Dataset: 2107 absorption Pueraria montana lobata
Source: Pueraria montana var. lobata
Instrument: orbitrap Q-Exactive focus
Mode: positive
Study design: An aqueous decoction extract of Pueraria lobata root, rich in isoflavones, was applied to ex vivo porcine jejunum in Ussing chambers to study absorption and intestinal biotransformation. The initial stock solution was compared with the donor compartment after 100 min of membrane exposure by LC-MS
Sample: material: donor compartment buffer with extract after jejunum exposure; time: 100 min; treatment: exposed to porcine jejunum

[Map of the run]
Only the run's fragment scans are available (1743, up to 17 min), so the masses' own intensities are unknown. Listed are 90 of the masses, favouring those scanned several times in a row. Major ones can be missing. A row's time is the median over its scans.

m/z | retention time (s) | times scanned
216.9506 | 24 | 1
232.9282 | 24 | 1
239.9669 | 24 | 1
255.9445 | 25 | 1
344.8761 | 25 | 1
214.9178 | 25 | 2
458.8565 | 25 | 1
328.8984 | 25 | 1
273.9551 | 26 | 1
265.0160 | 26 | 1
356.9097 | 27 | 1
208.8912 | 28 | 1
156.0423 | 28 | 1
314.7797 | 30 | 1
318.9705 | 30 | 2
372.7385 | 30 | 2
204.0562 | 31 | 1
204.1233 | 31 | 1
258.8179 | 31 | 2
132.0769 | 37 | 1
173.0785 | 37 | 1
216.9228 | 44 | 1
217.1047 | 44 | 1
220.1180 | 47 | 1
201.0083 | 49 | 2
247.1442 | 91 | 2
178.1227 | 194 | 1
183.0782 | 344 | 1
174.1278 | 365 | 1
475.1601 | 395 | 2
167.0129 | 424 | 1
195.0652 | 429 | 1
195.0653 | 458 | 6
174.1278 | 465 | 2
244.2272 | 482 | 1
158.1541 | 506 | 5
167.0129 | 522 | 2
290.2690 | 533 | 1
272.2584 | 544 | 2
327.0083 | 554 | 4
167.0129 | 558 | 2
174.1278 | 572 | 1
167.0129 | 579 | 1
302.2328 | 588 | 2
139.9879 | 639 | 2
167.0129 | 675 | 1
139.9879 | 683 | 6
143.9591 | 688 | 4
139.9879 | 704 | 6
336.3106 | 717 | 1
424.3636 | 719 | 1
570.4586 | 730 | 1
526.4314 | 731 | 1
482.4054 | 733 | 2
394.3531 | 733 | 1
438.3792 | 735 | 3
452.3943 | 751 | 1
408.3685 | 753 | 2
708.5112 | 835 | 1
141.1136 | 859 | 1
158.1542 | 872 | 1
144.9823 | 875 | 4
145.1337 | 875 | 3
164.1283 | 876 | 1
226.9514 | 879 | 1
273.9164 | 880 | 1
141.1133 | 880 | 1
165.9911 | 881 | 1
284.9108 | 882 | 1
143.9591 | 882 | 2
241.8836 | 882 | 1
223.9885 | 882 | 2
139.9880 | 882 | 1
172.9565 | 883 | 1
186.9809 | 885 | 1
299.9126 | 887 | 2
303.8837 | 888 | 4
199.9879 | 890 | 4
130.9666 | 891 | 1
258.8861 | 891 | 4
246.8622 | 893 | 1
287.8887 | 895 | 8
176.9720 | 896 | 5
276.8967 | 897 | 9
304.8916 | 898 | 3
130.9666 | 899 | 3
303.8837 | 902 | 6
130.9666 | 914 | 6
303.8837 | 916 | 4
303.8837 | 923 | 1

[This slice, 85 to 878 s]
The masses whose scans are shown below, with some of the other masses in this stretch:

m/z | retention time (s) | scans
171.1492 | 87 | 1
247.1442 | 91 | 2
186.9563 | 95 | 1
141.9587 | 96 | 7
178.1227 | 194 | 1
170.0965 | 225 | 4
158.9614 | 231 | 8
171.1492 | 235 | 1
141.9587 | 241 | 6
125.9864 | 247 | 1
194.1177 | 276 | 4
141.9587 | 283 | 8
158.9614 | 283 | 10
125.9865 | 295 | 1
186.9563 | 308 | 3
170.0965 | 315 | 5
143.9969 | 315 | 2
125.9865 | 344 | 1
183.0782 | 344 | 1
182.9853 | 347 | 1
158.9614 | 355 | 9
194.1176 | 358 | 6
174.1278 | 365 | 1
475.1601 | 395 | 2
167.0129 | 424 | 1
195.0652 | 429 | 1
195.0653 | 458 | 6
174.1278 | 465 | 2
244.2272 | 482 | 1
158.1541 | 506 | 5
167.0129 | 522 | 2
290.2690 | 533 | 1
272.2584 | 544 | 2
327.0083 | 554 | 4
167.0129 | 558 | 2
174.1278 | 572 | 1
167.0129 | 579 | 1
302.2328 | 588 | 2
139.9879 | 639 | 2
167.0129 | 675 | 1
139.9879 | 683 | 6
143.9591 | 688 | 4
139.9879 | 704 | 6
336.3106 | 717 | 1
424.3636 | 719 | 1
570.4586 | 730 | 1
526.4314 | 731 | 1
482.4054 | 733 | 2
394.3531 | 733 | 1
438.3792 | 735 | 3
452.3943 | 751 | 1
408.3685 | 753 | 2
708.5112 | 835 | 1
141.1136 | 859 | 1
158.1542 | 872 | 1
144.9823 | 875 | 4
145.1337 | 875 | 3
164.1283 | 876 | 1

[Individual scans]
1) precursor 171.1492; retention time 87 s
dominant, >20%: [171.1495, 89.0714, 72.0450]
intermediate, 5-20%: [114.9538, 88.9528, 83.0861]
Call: [M+H]+ of C9H18N2O; a weak lead is 3-Cyclohexyl-1,1-dimethylurea, CN(C)C(=O)NC1CCCCC1 or something close to it.
Peaks: 72.0450 C3H6NO+; 83.0861 C6H11+; 89.0714 C3H9N2O+; 171.1495 precursor
Structure candidates for C9H18N2O [M+H]+, most likely first: 3-Cyclohexyl-1,1-dimethylurea, CN(C)C(=O)NC1CCCCC1, p=33%; something else, p=67%

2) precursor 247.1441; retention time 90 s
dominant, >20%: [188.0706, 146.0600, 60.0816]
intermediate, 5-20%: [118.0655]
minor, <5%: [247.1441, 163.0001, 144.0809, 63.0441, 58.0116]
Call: C14H18N2O2, seen as [M+H]+. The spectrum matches Hypaphorine, C[N+](C)(C)C(Cc1c[nH]c2ccccc12)C(=O)[O-] (MSI level 2). Compound class: Organic acids and derivatives / Carboxylic acids and derivatives.
Peaks: 60.0816 C3H10N+ protonated trimethylamine; 118.0655 C8H8N+; 144.0809 C10H10N+; 146.0600 C9H8NO+; 188.0706 C11H10NO2+; 247.1441 precursor

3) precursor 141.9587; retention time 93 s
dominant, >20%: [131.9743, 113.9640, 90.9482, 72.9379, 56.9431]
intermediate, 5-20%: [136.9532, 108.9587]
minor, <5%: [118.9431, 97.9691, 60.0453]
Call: Reads as inorganic or metal-containing ion.

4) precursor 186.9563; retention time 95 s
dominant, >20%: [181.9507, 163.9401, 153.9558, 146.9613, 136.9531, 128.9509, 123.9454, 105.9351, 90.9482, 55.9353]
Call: Reads as inorganic or metal-containing ion.

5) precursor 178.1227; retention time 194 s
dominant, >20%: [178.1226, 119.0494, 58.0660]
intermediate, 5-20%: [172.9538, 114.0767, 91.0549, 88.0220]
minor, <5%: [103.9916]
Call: Composition C11H16NO+; not identified further.
Peaks: 58.0660 C3H8N+; 91.0549 C7H7+; 119.0494 C8H7O+; 178.1226 precursor
Structure candidates for C11H16NO [M]+, most likely first: (3-formylphenyl)methyl-trimethylazanium, C[N+](C)(C)Cc1cccc(C=O)c1, p=17%; (2-formylphenyl)methyl-trimethylazanium, C[N+](C)(C)Cc1ccccc1C=O, p=17%; trimethyl(phenacyl)azanium, C[N+](C)(C)CC(=O)c1ccccc1, p=16%; (4-formylphenyl)methyl-trimethylazanium, C[N+](C)(C)Cc1ccc(C=O)cc1, p=4%; something else, p=46%

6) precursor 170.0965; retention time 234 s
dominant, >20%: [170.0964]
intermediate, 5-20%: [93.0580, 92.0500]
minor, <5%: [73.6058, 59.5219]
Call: Composition C12H12N+; not identified further.
Peaks: 92.0500 C6H6N+; 93.0580 C6H7N+•; 170.0964 precursor

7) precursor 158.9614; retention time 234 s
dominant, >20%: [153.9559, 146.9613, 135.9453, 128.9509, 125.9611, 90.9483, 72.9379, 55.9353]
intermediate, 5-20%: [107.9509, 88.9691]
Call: Reads as salt cluster ion.

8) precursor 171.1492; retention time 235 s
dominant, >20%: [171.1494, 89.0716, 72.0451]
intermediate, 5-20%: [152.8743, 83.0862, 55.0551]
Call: Ion C9H19N2O+, likely [M+H]+ of C9H18N2O; structure open.
Peaks: 55.0551 C4H7+; 72.0451 C3H6NO+; 83.0862 C6H11+; 89.0716 C3H9N2O+; 171.1494 precursor
Structure candidates for C9H18N2O [M+H]+, most likely first: 3-Cyclohexyl-1,1-dimethylurea, CN(C)C(=O)NC1CCCCC1, p=28%; something else, p=72%

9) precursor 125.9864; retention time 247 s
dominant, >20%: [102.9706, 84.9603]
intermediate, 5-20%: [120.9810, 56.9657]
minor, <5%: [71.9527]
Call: Reads as calcium adduct ion (CaC3H4NO2+).

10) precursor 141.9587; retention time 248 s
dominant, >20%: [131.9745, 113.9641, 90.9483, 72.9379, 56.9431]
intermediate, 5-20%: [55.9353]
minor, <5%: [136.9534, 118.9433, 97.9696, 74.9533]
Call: Reads as inorganic or metal-containing ion.

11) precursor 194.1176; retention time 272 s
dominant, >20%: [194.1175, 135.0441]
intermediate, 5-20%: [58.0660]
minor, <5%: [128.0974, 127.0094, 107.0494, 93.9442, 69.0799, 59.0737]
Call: [M]+ of C11H16NO2; best candidate, uncertain: (4-carboxyphenyl)methyl-trimethylazanium, C[N+](C)(C)Cc1ccc(C(=O)O)cc1.
Peaks: 58.0660 C3H8N+; 107.0494 C7H7O+; 135.0441 C8H7O2+; 194.1175 precursor
Structure candidates for C11H16NO2 [M]+, most likely first: (4-carboxyphenyl)methyl-trimethylazanium, C[N+](C)(C)Cc1ccc(C(=O)O)cc1, p=58%; (3-carboxyphenyl)methyl-trimethylazanium, C[N+](C)(C)Cc1cccc(C(=O)O)c1, p=6%; something else, p=36%

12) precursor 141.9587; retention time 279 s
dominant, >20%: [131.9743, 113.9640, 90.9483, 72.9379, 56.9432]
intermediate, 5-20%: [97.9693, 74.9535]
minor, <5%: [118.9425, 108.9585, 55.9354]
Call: Reads as inorganic or metal-containing ion.

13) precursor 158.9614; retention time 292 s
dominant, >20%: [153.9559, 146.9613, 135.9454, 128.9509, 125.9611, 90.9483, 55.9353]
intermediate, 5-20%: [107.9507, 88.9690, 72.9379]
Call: Reads as salt cluster ion.

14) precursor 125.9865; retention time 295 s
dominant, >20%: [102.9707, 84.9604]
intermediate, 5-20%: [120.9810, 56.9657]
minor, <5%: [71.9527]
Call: Reads as calcium adduct ion (CaC3H4NO2+).

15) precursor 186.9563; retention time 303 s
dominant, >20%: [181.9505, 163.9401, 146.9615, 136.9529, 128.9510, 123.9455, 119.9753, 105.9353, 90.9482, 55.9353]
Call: Reads as inorganic or metal-containing ion.

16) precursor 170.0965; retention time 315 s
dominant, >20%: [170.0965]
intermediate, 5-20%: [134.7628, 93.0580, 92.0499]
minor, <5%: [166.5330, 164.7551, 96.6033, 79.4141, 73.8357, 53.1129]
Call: Composition C12H12N+; not identified further.

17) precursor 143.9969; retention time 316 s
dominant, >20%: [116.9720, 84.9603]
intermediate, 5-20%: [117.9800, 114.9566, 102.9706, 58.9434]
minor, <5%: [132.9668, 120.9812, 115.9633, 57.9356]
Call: Reads as inorganic or metal-containing ion.

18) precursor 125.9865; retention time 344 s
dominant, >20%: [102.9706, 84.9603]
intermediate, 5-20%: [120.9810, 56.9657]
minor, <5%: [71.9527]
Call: Reads as calcium adduct ion (CaC3H4NO2+).

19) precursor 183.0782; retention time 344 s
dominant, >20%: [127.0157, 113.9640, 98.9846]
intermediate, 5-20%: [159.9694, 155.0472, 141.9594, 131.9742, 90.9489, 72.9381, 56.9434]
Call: Best structure, with high confidence: Triethyl phosphate, CCOP(=O)(OCC)OCC (C6H15O4P, [M+H]+). Likely class: Organic phosphoric acids and derivatives.
Peaks: 98.9846 H4O4P+; 127.0157 C2H8O4P+; 155.0472 C4H12O4P+
Structure candidates for C6H15O4P [M+H]+, most likely first: Triethyl phosphate, CCOP(=O)(OCC)OCC, p=96%; something else, p=4%

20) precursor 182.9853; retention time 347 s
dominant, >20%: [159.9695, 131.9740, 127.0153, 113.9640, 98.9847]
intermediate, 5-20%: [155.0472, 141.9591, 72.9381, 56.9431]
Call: Reads as inorganic or metal-containing ion.

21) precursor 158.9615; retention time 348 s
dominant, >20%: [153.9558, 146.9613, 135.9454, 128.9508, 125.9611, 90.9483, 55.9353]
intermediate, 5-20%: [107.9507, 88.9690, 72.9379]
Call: Reads as salt cluster ion.

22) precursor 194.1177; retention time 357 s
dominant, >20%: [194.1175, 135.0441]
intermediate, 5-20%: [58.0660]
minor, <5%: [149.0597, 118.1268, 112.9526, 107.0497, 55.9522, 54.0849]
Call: [M]+ of C11H16NO2; best candidate, uncertain: (4-carboxyphenyl)methyl-trimethylazanium, C[N+](C)(C)Cc1ccc(C(=O)O)cc1.
Peaks: 58.0660 C3H8N+; 107.0497 C7H7O+; 135.0441 C8H7O2+; 194.1175 precursor
Structure candidates for C11H16NO2 [M]+, most likely first: (4-carboxyphenyl)methyl-trimethylazanium, C[N+](C)(C)Cc1ccc(C(=O)O)cc1, p=58%; (3-carboxyphenyl)methyl-trimethylazanium, C[N+](C)(C)Cc1cccc(C(=O)O)c1, p=6%; something else, p=36%

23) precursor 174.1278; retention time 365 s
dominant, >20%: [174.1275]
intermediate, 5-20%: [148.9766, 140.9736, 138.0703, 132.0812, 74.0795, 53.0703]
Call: Ion C12H16N+, likely [M+H]+ of C12H15N; structure open.

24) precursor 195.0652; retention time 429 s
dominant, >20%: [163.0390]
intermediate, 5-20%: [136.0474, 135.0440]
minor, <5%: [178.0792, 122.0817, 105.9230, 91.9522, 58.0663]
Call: Ion C10H11O4+, likely [M+H]+ of C10H10O4; structure open.
Peaks: 135.0440 C8H7O2+; 163.0390 C9H7O3+

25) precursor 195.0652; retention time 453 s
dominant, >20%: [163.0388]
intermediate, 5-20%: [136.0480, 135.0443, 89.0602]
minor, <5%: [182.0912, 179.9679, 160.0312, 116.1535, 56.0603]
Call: Ion C10H11O4+, likely [M+H]+ of C10H10O4; structure open.
Peaks: 135.0443 C8H7O2+; 163.0388 C9H7O3+

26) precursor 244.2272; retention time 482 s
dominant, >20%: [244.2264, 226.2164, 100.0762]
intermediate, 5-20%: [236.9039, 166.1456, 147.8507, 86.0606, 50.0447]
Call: Ion C14H30NO2+, likely [M+H]+ of C14H29NO2; structure open.
Peaks: 86.0606 C4H8NO+; 100.0762 C5H10NO+; 226.2164 C14H28NO+; 244.2264 precursor

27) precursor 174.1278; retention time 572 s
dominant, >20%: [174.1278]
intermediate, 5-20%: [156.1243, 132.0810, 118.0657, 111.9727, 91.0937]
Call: Ion C12H16N+, likely [M+H]+ of C12H15N; structure open.
Peaks: 118.0657 C8H8N+; 132.0810 C9H10N+; 174.1278 precursor
Structure candidates for C12H15N [M+H]+, most likely first: 1-Butyl-1H-indole, CCCCn1ccc2ccccc21, p=14%; N-[2-[(Z)-pent-2-en-3-yl]phenyl]methanimine, C=Nc1ccccc1C(=CC)CC, p=4%; something else, p=82%

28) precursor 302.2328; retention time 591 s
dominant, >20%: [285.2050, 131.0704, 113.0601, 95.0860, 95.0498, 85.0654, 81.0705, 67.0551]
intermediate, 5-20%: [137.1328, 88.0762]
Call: Ion C16H32NO4+, likely [M+NH4]+ of C16H28O4; structure open.
Peaks: 67.0551 C5H7+; 81.0705 C6H9+; 85.0654 C5H9O+; 95.0498 C6H7O+; 95.0860 C7H11+; 113.0601 C6H9O2+; 131.0704 C6H11O3+; 137.1328 C10H17+

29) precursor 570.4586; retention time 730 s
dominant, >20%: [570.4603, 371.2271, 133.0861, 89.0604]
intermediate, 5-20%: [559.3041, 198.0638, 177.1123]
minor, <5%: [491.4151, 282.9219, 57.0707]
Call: Ion C29H64NO9+, likely [M+NH4]+ of C29H60O9; structure open. Likely class: Organooxygen compounds.
Peaks: 57.0707 C4H9+; 89.0604 C4H9O2+; 133.0861 C6H13O3+; 177.1123 C8H17O4+; 371.2271 C16H35O9+; 570.4603 precursor
Structure candidates for C29H60O9 [M+NH4]+, most likely first: CCCCCCCCCCCC(C)OCCOCCOCCOCCOCCOCCOCCOCCO, p=26%; CCCCCCCCCCCCCOCCOCCOCCOCCOCCOCCOCCOCCO, p=14%; CCCCCCCCCCC(CC)OCCOCCOCCOCCOCCOCCOCCOCCO (in silico), p=4%; CCCCCCC(CCCCCC)OCCOCCOCCOCCOCCOCCOCCOCCO (in silico), p=3%; something else, p=53%

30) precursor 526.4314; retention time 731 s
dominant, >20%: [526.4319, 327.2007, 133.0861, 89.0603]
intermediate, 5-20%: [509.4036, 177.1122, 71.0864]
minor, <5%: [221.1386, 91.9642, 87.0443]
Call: Ion C27H60NO8+, likely [M+NH4]+ of C27H56O8; structure open. Likely class: Organooxygen compounds.
Peaks: 71.0864 C5H11+; 87.0443 C4H7O2+; 327.2007 C14H31O8+; 526.4319 precursor
Structure candidates for C27H56O8 [M+NH4]+, most likely first: CCCCCCCCCCCCCOCCOCCOCCOCCOCCOCCOCCO, p=19%; CCCCCCCCCCCC(C)OCCOCCOCCOCCOCCOCCOCCO (in silico), p=10%; something else, p=71%

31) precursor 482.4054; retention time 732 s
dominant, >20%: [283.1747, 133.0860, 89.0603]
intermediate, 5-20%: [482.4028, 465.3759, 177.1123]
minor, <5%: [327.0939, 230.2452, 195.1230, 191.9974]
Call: Ion C25H56NO7+, likely [M+NH4]+ of C25H52O7; structure open. Likely class: Organooxygen compounds.
Peaks: 283.1747 C12H27O7+; 482.4028 precursor
Structure candidates for C25H52O7 [M+NH4]+, most likely first: CCCCCCCCCCCCCOCCOCCOCCOCCOCCOCCO, p=28%; CCCCCCCCCCCC(C)OCCOCCOCCOCCOCCOCCO (in silico), p=6%; something else, p=66%

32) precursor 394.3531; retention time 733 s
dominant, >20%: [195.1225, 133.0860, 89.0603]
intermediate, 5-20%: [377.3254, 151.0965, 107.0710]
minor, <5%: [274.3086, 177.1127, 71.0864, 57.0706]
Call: Ion C21H48NO5+, likely [M+NH4]+ of C21H44O5; structure open. Likely class: Organooxygen compounds.
Peaks: 71.0864 C5H11+; 107.0710 C4H11O3+; 151.0965 C6H15O4+; 195.1225 C8H19O5+; 377.3254 C21H45O5+

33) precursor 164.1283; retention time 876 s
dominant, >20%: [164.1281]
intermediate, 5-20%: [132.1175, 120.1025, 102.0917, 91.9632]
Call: Ion C7H18NO3+, likely [M+H]+ of C7H17NO3; structure open.
Peaks: 102.0917 C5H12NO+; 120.1025 C5H14NO2+; 164.1281 precursor
Structure candidates, most likely first: tris(2-hydroxyethyl)-methylazanium, C[N+](CCO)(CCO)CCO as [M]+, p=14%; 3-[ethyl(2-hydroxyethyl)amino]propane-1,2-diol, CCN(CCO)CC(O)CO as [M+H]+, p=4%; something else, p=82%

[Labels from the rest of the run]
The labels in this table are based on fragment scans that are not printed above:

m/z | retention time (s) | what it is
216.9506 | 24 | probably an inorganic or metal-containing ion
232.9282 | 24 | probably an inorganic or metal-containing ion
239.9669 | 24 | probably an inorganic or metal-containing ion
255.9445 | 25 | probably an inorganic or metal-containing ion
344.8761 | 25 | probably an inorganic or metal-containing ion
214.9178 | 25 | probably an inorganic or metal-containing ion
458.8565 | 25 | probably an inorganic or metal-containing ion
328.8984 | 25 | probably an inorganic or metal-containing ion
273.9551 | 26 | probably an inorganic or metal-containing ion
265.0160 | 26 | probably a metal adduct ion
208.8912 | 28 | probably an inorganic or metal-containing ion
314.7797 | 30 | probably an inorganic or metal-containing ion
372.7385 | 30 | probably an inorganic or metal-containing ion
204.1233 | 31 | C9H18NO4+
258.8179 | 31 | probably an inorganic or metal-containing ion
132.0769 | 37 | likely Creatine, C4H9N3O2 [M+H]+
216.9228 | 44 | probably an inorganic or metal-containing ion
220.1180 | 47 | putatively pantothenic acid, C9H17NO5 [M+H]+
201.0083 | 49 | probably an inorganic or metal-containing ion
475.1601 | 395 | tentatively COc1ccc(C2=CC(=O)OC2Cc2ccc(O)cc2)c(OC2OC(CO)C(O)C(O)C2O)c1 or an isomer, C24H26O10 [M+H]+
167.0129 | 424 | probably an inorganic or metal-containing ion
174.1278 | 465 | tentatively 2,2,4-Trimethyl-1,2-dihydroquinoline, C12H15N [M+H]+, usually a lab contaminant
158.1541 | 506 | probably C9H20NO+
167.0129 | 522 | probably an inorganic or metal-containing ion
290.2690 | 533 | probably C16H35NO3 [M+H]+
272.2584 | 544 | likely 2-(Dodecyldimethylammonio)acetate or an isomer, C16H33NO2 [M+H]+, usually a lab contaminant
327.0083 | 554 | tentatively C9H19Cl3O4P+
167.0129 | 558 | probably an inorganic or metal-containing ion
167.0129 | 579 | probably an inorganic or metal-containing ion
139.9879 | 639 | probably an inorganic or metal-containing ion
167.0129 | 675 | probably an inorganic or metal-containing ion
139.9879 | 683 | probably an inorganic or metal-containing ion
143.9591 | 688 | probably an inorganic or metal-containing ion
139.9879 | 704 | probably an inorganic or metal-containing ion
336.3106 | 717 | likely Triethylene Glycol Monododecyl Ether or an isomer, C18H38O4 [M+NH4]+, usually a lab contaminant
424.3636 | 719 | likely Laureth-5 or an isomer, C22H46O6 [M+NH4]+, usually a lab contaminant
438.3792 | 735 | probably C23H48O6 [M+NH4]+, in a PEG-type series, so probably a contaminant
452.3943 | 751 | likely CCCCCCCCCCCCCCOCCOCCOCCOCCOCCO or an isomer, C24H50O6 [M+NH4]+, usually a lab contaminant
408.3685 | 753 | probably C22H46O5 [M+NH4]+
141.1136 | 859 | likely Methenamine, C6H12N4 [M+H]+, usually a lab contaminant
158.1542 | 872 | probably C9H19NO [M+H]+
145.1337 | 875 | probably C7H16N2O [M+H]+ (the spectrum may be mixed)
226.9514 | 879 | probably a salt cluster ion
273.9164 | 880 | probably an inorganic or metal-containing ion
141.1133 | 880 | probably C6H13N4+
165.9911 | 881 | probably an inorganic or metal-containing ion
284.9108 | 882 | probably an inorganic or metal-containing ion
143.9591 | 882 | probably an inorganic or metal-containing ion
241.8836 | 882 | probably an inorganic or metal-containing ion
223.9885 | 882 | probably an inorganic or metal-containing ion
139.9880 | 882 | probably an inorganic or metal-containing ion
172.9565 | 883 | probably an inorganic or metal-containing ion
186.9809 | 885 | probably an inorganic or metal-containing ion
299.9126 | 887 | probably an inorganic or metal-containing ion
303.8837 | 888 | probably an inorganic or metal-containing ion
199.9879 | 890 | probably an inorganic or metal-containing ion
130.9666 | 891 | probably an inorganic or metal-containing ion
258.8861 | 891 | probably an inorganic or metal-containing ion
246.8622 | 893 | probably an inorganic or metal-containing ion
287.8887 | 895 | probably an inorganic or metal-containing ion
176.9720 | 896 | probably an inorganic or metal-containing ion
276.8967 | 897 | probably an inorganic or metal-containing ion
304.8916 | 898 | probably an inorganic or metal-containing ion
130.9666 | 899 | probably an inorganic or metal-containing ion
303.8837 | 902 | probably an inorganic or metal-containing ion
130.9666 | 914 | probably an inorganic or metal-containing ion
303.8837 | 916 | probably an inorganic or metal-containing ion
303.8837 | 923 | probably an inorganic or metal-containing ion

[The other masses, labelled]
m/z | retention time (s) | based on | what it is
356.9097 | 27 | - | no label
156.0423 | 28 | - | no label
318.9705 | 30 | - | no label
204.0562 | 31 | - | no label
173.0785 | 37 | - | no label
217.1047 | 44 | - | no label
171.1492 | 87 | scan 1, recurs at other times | tentatively 3-Cyclohexyl-1,1-dimethylurea or an isomer, C9H18N2O [M+H]+ (perhaps background, or a peak's tail)
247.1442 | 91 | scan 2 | putatively Hypaphorine, C14H18N2O2 [M+H]+
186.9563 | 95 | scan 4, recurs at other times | probably an inorganic or metal-containing ion (perhaps background, or a peak's tail)
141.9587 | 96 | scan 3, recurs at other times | probably an inorganic or metal-containing ion (perhaps background, or a peak's tail)
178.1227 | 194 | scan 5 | C11H16NO+
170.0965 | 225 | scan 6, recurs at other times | C12H12N+ (perhaps background, or a peak's tail)
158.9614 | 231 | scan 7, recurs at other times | probably a salt cluster ion (perhaps background, or a peak's tail)
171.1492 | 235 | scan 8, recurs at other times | probably C9H18N2O [M+H]+ (perhaps background, or a peak's tail)
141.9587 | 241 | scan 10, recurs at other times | probably an inorganic or metal-containing ion (perhaps background, or a peak's tail)
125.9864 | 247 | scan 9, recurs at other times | probably a calcium adduct ion (perhaps background, or a peak's tail)
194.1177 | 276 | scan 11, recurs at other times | tentatively (4-carboxyphenyl)methyl-trimethylazanium, C11H16NO2 [M]+, usually a lab contaminant (perhaps background, or a peak's tail)
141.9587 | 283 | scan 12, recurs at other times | probably an inorganic or metal-containing ion (perhaps background, or a peak's tail)
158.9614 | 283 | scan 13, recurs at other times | probably a salt cluster ion (perhaps background, or a peak's tail)
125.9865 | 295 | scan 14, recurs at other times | probably a calcium adduct ion (perhaps background, or a peak's tail)
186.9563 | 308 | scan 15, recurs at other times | probably an inorganic or metal-containing ion (perhaps background, or a peak's tail)
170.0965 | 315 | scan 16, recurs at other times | probably C12H12N+ (perhaps background, or a peak's tail)
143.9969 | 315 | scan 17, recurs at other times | probably an inorganic or metal-containing ion (perhaps background, or a peak's tail)
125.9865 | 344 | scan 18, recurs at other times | probably a calcium adduct ion (perhaps background, or a peak's tail)
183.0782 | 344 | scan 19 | Triethyl phosphate, C6H15O4P [M+H]+, usually a lab contaminant
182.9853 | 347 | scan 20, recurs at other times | probably an inorganic or metal-containing ion (perhaps background, or a peak's tail)
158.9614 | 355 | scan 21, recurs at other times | probably a salt cluster ion (perhaps background, or a peak's tail)
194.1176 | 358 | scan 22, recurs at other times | tentatively (4-carboxyphenyl)methyl-trimethylazanium, C11H16NO2 [M]+, usually a lab contaminant (perhaps background, or a peak's tail)
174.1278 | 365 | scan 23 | probably C12H15N [M+H]+
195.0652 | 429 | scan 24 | probably C10H10O4 [M+H]+
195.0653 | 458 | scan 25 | probably C10H10O4 [M+H]+
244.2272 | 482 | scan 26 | probably C14H29NO2 [M+H]+
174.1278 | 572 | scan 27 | probably C12H15N [M+H]+
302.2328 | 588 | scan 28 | probably C16H28O4 [M+NH4]+
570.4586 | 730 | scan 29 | probably C29H60O9 [M+NH4]+, in a PEG-type series, so probably a contaminant
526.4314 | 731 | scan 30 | probably C27H56O8 [M+NH4]+, in a PEG-type series, so probably a contaminant
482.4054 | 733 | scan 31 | probably C25H52O7 [M+NH4]+, in a PEG-type series, so probably a contaminant
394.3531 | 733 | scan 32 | probably C21H44O5 [M+NH4]+, in a PEG-type series, so probably a contaminant
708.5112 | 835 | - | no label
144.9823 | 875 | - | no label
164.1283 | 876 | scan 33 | probably C7H17NO3 [M+H]+